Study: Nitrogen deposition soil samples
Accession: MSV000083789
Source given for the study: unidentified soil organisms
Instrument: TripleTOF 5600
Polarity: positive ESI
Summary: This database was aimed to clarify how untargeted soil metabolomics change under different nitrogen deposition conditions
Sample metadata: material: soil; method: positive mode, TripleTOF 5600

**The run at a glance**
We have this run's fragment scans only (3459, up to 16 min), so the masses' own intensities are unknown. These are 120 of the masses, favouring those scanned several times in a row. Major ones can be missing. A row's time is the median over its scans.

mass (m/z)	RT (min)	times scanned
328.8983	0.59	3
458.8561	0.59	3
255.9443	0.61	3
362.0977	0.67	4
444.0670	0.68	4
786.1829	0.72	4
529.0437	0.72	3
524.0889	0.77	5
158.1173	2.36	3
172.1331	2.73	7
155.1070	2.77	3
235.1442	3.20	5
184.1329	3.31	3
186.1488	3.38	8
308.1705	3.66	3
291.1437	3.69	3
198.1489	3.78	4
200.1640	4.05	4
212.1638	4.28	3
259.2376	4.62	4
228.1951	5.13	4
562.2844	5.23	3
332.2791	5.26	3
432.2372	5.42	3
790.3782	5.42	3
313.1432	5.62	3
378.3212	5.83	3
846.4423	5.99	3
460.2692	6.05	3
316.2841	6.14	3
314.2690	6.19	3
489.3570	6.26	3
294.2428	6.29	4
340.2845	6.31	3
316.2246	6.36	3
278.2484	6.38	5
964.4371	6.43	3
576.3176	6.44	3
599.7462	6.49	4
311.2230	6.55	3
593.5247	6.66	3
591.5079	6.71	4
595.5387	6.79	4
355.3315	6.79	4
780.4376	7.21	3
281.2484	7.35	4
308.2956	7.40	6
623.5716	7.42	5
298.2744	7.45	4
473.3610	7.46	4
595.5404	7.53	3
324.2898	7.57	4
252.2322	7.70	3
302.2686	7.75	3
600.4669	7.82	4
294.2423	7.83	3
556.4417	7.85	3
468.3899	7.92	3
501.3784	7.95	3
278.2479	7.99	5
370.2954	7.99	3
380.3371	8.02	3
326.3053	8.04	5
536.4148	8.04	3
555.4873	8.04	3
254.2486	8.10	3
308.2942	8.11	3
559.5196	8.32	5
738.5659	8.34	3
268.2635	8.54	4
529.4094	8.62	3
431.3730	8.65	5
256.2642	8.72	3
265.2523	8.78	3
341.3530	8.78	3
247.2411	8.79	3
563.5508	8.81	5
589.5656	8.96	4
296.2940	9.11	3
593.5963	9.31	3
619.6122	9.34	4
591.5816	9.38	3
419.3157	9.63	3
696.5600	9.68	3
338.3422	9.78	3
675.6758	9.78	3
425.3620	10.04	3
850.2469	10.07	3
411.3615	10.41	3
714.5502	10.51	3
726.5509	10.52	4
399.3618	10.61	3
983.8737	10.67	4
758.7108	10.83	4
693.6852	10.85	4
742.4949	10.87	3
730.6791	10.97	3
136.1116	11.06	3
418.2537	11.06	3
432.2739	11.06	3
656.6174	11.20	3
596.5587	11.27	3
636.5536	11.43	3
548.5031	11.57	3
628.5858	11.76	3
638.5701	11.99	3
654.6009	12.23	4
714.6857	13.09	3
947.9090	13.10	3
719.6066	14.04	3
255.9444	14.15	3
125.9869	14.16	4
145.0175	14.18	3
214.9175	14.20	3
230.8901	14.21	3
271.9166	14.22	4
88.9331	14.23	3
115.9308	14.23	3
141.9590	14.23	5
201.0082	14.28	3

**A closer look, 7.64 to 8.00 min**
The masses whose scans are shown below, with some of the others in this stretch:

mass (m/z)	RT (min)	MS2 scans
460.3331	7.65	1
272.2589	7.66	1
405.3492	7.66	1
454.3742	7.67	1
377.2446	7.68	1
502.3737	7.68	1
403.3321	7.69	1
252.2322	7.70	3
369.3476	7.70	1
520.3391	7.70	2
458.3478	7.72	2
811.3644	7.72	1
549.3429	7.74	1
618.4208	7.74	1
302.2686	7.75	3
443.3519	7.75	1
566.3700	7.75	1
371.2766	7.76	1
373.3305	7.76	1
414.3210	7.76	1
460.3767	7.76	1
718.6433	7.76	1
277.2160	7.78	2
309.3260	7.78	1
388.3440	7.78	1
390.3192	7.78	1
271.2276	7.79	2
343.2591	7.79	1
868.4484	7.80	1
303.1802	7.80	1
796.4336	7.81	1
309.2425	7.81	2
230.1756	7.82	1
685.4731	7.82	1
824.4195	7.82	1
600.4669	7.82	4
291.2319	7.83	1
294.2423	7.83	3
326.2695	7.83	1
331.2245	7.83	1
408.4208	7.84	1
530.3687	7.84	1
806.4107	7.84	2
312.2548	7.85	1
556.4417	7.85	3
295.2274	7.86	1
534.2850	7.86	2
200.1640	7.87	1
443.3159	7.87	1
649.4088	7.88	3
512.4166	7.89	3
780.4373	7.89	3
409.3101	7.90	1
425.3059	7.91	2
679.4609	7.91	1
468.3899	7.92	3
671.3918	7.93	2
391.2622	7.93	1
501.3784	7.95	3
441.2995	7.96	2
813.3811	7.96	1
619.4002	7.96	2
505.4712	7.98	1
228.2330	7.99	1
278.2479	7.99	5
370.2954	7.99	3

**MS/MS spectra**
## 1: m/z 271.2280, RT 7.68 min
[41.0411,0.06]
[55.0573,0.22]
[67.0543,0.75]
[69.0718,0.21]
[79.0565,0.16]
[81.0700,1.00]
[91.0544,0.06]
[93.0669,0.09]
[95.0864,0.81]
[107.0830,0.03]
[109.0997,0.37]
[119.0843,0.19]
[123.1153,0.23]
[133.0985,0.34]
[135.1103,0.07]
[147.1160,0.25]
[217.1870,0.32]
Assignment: Tentative composition C16H31O3+. Another ion of the same compound would help confirm this.
Peak formulas, by exact mass: 147.1160: C11H15+; 95.0864: C7H11+; 91.0544: C7H7+; 81.0700: C6H9+; 67.0543: C5H7+

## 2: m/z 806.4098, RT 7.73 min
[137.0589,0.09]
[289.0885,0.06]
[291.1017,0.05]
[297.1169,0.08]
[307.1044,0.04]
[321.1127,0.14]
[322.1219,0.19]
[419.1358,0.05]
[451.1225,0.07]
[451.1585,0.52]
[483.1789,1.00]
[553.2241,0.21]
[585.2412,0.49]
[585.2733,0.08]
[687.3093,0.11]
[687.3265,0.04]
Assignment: Tentative composition C45H60NO12+.
Peak formulas, by exact mass: 687.3093: C39H45NO10+•; 585.2733: C32H41O10+; 585.2412: C34H35NO8+•; 483.1789: C30H27O6+; 451.1585: C22H27O10+; 451.1225: C21H23O11+; 419.1358: C21H23O9+; 322.1219: C23H16NO+; 321.1127: C20H17O4+; 297.1169: C11H21O9+; 291.1017: C19H15O3+; 289.0885: C19H13O3+; 137.0589: C8H9O2+

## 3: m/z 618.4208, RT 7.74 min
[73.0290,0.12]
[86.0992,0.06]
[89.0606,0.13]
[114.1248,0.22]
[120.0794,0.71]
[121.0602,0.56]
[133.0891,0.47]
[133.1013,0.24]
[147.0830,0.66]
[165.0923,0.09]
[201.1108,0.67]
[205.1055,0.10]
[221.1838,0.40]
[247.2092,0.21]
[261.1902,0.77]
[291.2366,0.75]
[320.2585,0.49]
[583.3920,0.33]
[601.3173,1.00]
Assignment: By mass alone: 133.1013 C10H13+, 89.0606 C4H9O2+, 73.0290 C3H5O2+. No confident formula. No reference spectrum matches.

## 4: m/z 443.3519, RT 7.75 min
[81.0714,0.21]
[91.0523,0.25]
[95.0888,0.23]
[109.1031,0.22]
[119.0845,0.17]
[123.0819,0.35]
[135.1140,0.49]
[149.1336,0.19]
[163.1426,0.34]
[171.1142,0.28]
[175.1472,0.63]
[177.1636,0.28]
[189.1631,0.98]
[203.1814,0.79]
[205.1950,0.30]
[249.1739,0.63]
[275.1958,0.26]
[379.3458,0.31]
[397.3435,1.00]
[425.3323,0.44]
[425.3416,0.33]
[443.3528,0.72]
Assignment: The ion is C29H47O3+.

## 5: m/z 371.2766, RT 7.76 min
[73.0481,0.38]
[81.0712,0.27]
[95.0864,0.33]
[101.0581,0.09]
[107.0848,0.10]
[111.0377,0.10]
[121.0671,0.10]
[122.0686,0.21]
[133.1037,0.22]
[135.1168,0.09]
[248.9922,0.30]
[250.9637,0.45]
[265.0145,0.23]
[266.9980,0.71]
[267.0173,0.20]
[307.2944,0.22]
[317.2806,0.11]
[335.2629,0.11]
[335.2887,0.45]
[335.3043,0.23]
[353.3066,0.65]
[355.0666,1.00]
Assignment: Likely siloxane background ion. This scan alone may not settle the call.

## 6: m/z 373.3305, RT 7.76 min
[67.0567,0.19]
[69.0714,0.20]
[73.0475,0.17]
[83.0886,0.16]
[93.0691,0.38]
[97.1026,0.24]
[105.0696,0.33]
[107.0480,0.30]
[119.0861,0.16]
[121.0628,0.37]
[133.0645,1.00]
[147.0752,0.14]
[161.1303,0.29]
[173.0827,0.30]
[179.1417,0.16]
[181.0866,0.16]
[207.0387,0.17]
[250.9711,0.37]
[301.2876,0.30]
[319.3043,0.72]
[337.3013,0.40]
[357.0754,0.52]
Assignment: Tentative composition C22H45O4+.

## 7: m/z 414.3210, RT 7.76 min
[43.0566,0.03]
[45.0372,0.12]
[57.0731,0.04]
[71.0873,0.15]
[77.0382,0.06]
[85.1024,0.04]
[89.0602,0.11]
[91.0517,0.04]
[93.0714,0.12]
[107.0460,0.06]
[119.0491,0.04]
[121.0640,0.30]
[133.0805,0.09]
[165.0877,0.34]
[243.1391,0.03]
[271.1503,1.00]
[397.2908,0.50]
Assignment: Tentative composition C23H44NO5+. This scan alone may not settle the call. Some main peaks are unassigned, so the spectrum may be mixed.

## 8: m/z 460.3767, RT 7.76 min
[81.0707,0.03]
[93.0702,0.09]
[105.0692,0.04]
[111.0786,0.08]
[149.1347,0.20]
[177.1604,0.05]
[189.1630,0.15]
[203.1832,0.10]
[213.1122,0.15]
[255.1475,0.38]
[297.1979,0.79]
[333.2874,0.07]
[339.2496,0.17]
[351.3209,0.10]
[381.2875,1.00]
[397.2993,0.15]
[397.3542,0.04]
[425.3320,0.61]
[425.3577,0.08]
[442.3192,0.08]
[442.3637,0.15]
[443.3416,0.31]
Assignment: Tentative composition C29H50NO3+. Another ion of the same compound would help confirm this. Some main peaks are unassigned, so the spectrum may be mixed.

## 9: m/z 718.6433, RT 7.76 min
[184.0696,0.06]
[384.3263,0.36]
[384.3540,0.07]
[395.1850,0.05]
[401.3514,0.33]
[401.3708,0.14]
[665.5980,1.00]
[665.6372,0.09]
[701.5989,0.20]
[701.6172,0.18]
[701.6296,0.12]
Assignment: Tentative composition C44H84N3O4+. This scan alone may not settle the call.
Peak formulas, by exact mass: 701.6172: C44H81N2O4+ loss of NH3; 665.5980: C44H77N2O2+ loss of 2 H2O + NH3; 384.3263: C26H42NO+
Chance of each structure for C44H80N2O4 [M+NH4]+: CCCCCCC(O)CCCCCCCCCCC(=O)NCc1cccc(CNC(=O)CCCCCCCCCCC(O)CCCCCC)c1 0.23; CCCCCCC(O)CCCCCCCCCCC(=O)NCc1ccc(CNC(=O)CCCCCCCCCCC(O)CCCCCC)cc1 0.05; something else 0.72

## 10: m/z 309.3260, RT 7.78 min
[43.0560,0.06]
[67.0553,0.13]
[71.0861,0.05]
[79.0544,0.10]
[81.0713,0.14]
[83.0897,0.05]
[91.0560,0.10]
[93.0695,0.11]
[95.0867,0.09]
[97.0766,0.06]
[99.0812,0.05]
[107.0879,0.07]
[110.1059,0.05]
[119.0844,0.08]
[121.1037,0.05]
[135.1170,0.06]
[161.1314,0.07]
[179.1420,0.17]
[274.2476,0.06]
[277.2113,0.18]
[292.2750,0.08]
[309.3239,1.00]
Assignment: By mass alone: 97.0766 C5H9N2+, 95.0867 C7H11+, 81.0713 C6H9+, 79.0544 C6H7+, 71.0861 C5H11+, 67.0553 C5H7+. No confident formula. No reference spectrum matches.

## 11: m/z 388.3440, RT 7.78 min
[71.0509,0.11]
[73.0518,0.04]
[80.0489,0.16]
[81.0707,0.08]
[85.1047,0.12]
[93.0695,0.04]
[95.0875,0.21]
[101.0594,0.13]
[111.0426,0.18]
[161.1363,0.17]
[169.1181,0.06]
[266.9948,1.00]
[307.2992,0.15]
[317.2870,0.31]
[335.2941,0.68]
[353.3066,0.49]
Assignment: Mass differences fit H2O + NH3 to 353.3066. By mass alone: 81.0707 C6H9+. No confident formula. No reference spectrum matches.

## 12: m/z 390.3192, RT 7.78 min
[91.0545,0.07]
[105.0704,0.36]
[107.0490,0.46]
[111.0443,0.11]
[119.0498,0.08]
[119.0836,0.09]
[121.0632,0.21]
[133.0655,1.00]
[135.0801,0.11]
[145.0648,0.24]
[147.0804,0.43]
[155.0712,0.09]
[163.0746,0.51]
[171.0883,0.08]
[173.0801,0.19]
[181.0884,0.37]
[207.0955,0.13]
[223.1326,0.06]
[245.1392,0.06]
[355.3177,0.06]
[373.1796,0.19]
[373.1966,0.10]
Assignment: By mass alone: 105.0704 C8H9+, 91.0545 C7H7+. Candidate ion formulas, none certain: C21H44NO5+, score 0.41. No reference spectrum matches.

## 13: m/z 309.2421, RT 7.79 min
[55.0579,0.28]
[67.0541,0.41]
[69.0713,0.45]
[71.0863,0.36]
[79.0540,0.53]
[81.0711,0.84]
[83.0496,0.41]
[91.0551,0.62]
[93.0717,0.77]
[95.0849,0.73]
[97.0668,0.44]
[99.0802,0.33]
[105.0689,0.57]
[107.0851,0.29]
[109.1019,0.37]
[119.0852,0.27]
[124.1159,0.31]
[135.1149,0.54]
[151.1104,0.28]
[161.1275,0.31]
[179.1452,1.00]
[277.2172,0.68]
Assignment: The ion is C19H33O3+.
Peak formulas, by exact mass: 277.2172: C18H29O2+ loss of CH4O; 119.0852: C9H11+; 109.1019: C8H13+; 107.0851: C8H11+; 99.0802: C6H11O+; 95.0849: C7H11+; 91.0551: C7H7+; 83.0496: C5H7O+; 81.0711: C6H9+; 79.0540: C6H7+; 71.0863: C5H11+; 69.0713: C5H9+; 67.0541: C5H7+

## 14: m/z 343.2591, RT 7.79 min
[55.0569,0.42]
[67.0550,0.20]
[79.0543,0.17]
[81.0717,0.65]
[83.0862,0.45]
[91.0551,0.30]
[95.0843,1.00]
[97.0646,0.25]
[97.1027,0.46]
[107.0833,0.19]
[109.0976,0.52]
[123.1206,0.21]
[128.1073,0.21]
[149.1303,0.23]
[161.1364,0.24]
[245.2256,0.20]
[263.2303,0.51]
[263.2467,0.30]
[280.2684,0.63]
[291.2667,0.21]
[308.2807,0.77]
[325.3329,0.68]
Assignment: By mass alone: 91.0551 C7H7+, 83.0862 C6H11+, 79.0543 C6H7+, 67.0550 C5H7+. Commonly read as 91.0551 (benzyl or tropylium), though other structures fit. No confident formula. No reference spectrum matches.

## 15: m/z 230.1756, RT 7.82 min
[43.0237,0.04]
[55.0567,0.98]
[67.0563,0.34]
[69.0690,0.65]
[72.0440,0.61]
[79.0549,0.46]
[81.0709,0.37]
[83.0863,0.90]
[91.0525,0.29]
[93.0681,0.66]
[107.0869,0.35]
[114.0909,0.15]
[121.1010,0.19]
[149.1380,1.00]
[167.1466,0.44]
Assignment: The ion is C12H24NO3+. Some main peaks are unassigned, so the spectrum may be mixed.

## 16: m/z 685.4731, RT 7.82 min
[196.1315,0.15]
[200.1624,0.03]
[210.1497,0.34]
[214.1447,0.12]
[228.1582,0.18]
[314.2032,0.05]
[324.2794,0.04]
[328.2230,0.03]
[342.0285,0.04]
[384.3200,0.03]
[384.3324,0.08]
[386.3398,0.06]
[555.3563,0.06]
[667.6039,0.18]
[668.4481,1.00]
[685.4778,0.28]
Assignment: Likely formula C35H61N3O9 ([M+NH4]+, ion C35H65N4O9+).
Peak formulas, by exact mass: 685.4778: precursor; 668.4481: C35H62N3O9+ loss of NH3; 555.3563: C30H51O9+; 214.1447: C11H20NO3+; 210.1497: C12H20NO2+; 196.1315: C9H16N4O+•
Chance of each structure for C35H61N3O9 [M+NH4]+: CCC(C)C1C(=O)OC(C(C)C)C(=O)N(C)C(CC(C)C)C(=O)OC(C(C)C)C(=O)N(C)C(C(C)C)C(=O)OC(C(C)C)C(=O)N1C 0.06; Enniatin A1, CCC(C)C1C(=O)OC(C(C)C)C(=O)N(C)C(C(C)CC)C(=O)OC(C(C)C)C(=O)N(C)C(C(C)C)C(=O)OC(C(C)C)C(=O)N1C 0.06; CCC(C)C1OC(=O)C(C(C)C)N(C)C(=O)C(C(C)C)OC(=O)C(C(C)C)N(C)C(=O)C(C(C)C)OC(=O)C(CC(C)C)N(C)C1=O 0.04; something else 0.84

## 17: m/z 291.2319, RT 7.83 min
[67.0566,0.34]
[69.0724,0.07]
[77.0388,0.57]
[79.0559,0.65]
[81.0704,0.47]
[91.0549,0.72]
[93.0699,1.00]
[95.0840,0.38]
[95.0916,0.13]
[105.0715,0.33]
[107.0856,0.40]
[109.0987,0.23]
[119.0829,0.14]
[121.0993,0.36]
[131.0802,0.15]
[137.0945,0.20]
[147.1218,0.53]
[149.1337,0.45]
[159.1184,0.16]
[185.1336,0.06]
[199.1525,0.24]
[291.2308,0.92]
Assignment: The ion is C19H31O2+.
Peak formulas, by exact mass: 291.2308: precursor; 159.1184: C12H15+; 149.1337: C11H17+; 107.0856: C8H11+; 93.0699: C7H9+; 91.0549: C7H7+; 81.0704: C6H9+; 77.0388: C6H5+
Chance of each structure for C19H30O2 [M+H]+: androst-5-en-3beta,17beta-diol, CC12CCC(O)CC1=CCC1C2CCC2(C)C(O)CCC12 0.22; something else 0.78

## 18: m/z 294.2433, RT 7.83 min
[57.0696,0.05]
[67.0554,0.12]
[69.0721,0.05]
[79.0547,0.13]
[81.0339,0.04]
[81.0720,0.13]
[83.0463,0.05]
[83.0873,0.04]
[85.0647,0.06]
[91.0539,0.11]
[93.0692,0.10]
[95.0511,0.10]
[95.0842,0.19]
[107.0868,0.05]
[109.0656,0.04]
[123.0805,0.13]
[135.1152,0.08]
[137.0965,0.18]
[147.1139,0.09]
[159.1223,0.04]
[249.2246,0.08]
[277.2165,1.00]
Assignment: Tentative composition C18H32NO2+.
Peak formulas, by exact mass: 277.2165: C18H29O2+ loss of NH3; 137.0965: C9H13O+; 123.0805: C8H11O+; 109.0656: C7H9O+; 107.0868: C8H11+; 93.0692: C7H9+; 91.0539: C7H7+; 85.0647: C5H9O+; 81.0339: C5H5O+; 79.0547: C6H7+; 67.0554: C5H7+; 57.0696: C4H9+

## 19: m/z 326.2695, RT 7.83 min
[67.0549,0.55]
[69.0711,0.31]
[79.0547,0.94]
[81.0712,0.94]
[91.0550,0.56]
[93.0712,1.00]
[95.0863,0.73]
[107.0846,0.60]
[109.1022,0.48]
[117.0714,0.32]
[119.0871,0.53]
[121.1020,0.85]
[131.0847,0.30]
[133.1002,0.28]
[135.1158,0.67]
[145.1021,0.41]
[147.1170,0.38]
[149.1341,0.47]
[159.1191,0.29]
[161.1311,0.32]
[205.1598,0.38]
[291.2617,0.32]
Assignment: The ion is C19H36NO3+.
Peak formulas, by exact mass: 149.1341: C11H17+; 147.1170: C11H15+; 145.1021: C11H13+; 131.0847: C10H11+; 121.1020: C9H13+; 119.0871: C9H11+; 117.0714: C9H9+; 109.1022: C8H13+; 107.0846: C8H11+; 95.0863: C7H11+; 93.0712: C7H9+; 91.0550: C7H7+; 81.0712: C6H9+; 79.0547: C6H7+; 69.0711: C5H9+; 67.0549: C5H7+

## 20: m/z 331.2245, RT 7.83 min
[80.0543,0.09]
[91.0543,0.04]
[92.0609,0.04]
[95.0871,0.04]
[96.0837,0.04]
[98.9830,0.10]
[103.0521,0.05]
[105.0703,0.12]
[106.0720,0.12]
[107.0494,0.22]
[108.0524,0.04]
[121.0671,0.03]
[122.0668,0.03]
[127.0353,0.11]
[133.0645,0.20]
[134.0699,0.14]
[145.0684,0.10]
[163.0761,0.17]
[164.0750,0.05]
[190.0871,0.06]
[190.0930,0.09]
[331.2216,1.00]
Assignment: By mass alone: 105.0703 C8H9+, 91.0543 C7H7+. Commonly read as 91.0543 (benzyl or tropylium), though other structures fit. No confident formula. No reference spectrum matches.

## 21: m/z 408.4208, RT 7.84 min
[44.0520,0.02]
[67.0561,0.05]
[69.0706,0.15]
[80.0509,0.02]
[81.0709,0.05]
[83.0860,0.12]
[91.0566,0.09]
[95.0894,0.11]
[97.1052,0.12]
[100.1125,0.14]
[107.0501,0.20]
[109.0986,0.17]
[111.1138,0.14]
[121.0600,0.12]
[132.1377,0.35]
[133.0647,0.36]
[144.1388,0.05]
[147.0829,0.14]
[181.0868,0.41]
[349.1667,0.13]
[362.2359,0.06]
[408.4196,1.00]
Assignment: By mass alone: 132.1377 C7H18NO+, 107.0501 C7H7O+, 100.1125 C6H14N+, 83.0860 C6H11+, 81.0709 C6H9+, 69.0706 C5H9+. No confident formula. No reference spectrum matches.

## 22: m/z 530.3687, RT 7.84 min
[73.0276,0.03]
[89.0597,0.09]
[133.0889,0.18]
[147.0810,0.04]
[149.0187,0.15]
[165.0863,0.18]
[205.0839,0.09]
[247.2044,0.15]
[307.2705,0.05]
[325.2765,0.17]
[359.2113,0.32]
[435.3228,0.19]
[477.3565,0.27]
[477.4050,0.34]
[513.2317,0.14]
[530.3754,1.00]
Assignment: By mass alone: 89.0597 C4H9O2+, 73.0276 C3H5O2+. Commonly read as 89.0597 (polyethylene glycol unit), though other structures fit. No confident formula. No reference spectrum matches.

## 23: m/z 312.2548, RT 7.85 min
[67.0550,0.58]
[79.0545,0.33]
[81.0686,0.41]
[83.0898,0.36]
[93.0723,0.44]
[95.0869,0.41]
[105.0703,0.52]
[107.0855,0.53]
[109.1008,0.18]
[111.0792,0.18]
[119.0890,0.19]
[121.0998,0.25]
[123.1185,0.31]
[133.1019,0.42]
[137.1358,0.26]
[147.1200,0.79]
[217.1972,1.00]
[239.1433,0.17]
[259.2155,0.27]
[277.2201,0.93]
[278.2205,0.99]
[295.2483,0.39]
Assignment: Tentative composition C18H34NO3+.

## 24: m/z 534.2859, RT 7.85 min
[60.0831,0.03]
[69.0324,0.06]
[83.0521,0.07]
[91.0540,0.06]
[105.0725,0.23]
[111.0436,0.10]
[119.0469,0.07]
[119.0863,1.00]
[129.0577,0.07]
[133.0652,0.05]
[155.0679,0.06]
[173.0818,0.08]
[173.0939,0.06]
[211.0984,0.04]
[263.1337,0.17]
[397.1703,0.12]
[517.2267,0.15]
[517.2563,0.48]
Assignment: Tentative composition C32H40NO6+. Another ion of the same compound would help confirm this.
Peak formulas, by exact mass: 517.2563: C32H37O6+ loss of NH3; 211.0984: C11H15O4+; 173.0818: C8H13O4+; 133.0652: C9H9O+; 119.0863: C9H11+; 111.0436: C6H7O2+; 91.0540: C7H7+; 69.0324: C4H5O+

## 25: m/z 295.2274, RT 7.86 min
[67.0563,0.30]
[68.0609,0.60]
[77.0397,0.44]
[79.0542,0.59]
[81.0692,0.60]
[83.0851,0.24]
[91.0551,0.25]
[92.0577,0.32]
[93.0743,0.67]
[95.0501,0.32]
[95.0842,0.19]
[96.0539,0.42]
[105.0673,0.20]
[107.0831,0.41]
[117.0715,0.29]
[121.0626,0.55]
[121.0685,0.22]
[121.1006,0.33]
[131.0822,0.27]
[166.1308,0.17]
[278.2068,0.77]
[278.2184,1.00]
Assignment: Tentative composition C18H31O3+. Some main peaks are unassigned, so the spectrum may be mixed.

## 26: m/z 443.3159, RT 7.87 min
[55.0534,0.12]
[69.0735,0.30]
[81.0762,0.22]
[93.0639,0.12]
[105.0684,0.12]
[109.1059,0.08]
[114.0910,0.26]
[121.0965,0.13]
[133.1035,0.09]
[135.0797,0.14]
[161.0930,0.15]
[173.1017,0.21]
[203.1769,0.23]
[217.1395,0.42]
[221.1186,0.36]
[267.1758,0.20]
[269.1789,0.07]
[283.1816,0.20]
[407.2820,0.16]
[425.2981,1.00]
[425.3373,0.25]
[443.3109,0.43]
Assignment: Tentative composition C28H43O4+. This scan alone may not settle the call. Some main peaks are unassigned, so the spectrum may be mixed.

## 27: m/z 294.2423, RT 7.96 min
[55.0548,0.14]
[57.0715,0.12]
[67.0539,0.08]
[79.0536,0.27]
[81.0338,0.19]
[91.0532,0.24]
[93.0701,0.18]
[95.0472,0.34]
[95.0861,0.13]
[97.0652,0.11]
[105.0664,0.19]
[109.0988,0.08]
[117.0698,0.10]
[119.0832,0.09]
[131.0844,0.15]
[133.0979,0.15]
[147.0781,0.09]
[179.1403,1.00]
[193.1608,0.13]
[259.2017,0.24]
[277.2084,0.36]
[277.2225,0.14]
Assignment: The ion is C18H32NO2+. This scan alone may not settle the call. Some main peaks are unassigned, so the spectrum may be mixed.

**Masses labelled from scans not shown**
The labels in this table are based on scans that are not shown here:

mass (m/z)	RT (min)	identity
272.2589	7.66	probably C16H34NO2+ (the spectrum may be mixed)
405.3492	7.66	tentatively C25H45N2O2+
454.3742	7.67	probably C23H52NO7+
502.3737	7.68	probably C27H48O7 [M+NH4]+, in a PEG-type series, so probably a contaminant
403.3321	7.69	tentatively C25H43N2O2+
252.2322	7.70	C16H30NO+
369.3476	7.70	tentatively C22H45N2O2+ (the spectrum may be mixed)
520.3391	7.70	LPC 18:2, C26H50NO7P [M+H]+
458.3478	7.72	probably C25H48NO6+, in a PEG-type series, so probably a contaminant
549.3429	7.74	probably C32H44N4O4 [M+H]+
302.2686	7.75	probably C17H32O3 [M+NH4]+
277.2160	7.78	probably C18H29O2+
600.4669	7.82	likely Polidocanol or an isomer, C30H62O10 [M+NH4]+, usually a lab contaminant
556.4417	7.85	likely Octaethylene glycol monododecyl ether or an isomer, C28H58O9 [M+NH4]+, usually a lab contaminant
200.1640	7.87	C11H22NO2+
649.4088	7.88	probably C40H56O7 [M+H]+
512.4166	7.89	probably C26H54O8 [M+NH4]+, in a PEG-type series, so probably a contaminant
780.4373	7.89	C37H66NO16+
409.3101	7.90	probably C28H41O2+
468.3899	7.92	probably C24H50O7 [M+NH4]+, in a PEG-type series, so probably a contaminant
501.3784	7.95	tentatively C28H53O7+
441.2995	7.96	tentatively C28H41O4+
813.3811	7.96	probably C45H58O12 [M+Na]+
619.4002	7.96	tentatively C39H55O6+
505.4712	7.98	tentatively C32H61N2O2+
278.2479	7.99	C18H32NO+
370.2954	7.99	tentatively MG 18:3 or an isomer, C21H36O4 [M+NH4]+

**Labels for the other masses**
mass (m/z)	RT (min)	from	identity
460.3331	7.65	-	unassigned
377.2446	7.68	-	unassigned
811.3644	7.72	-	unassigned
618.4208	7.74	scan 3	unassigned
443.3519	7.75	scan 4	probably C29H47O3+
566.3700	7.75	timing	probably [M+NH4]+ of the molecule that gives 549.3429 (C32H44N4O4)
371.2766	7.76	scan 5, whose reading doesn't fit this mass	unassigned
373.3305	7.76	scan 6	tentatively C22H45O4+
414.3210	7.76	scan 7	tentatively C23H44NO5+ (the spectrum may be mixed)
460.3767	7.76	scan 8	tentatively C29H50NO3+ (the spectrum may be mixed)
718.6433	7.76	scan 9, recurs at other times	tentatively C44H84N3O4+ (perhaps background, or a peak's tail)
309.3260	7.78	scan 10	unassigned
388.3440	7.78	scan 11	unassigned
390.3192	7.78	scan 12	unassigned
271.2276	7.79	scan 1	tentatively C16H31O3+
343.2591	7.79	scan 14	unassigned
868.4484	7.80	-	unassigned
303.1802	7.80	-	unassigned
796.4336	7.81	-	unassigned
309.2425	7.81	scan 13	C19H33O3+
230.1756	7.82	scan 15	probably C12H24NO3+ (the spectrum may be mixed)
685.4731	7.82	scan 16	probably C35H61N3O9 [M+NH4]+
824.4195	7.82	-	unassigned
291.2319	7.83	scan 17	C19H31O2+
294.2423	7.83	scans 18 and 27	tentatively C18H32NO2+
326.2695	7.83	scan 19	C19H36NO3+
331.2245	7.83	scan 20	unassigned
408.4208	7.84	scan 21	unassigned
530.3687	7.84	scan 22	unassigned
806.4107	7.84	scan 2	tentatively C45H60NO12+
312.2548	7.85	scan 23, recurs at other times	tentatively C18H34NO3+ (perhaps background, or a peak's tail)
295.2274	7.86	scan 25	tentatively C18H31O3+ (the spectrum may be mixed)
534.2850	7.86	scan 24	tentatively C32H40NO6+
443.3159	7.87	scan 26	tentatively C28H43O4+ (the spectrum may be mixed)
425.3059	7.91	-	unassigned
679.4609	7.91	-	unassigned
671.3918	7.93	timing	probably [M+Na]+ of the molecule that gives 649.4088 (C40H56O7)
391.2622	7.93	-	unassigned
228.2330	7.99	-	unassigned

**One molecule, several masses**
- At 7.74 min, 2 masses probably come from one molecule, C32H44N4O4: 549.3429 [M+H]+ and 566.3700 [M+NH4]+.
- At 7.88 min, 2 masses probably come from one molecule, C40H56O7: 649.4088 [M+H]+ and 671.3918 [M+Na]+.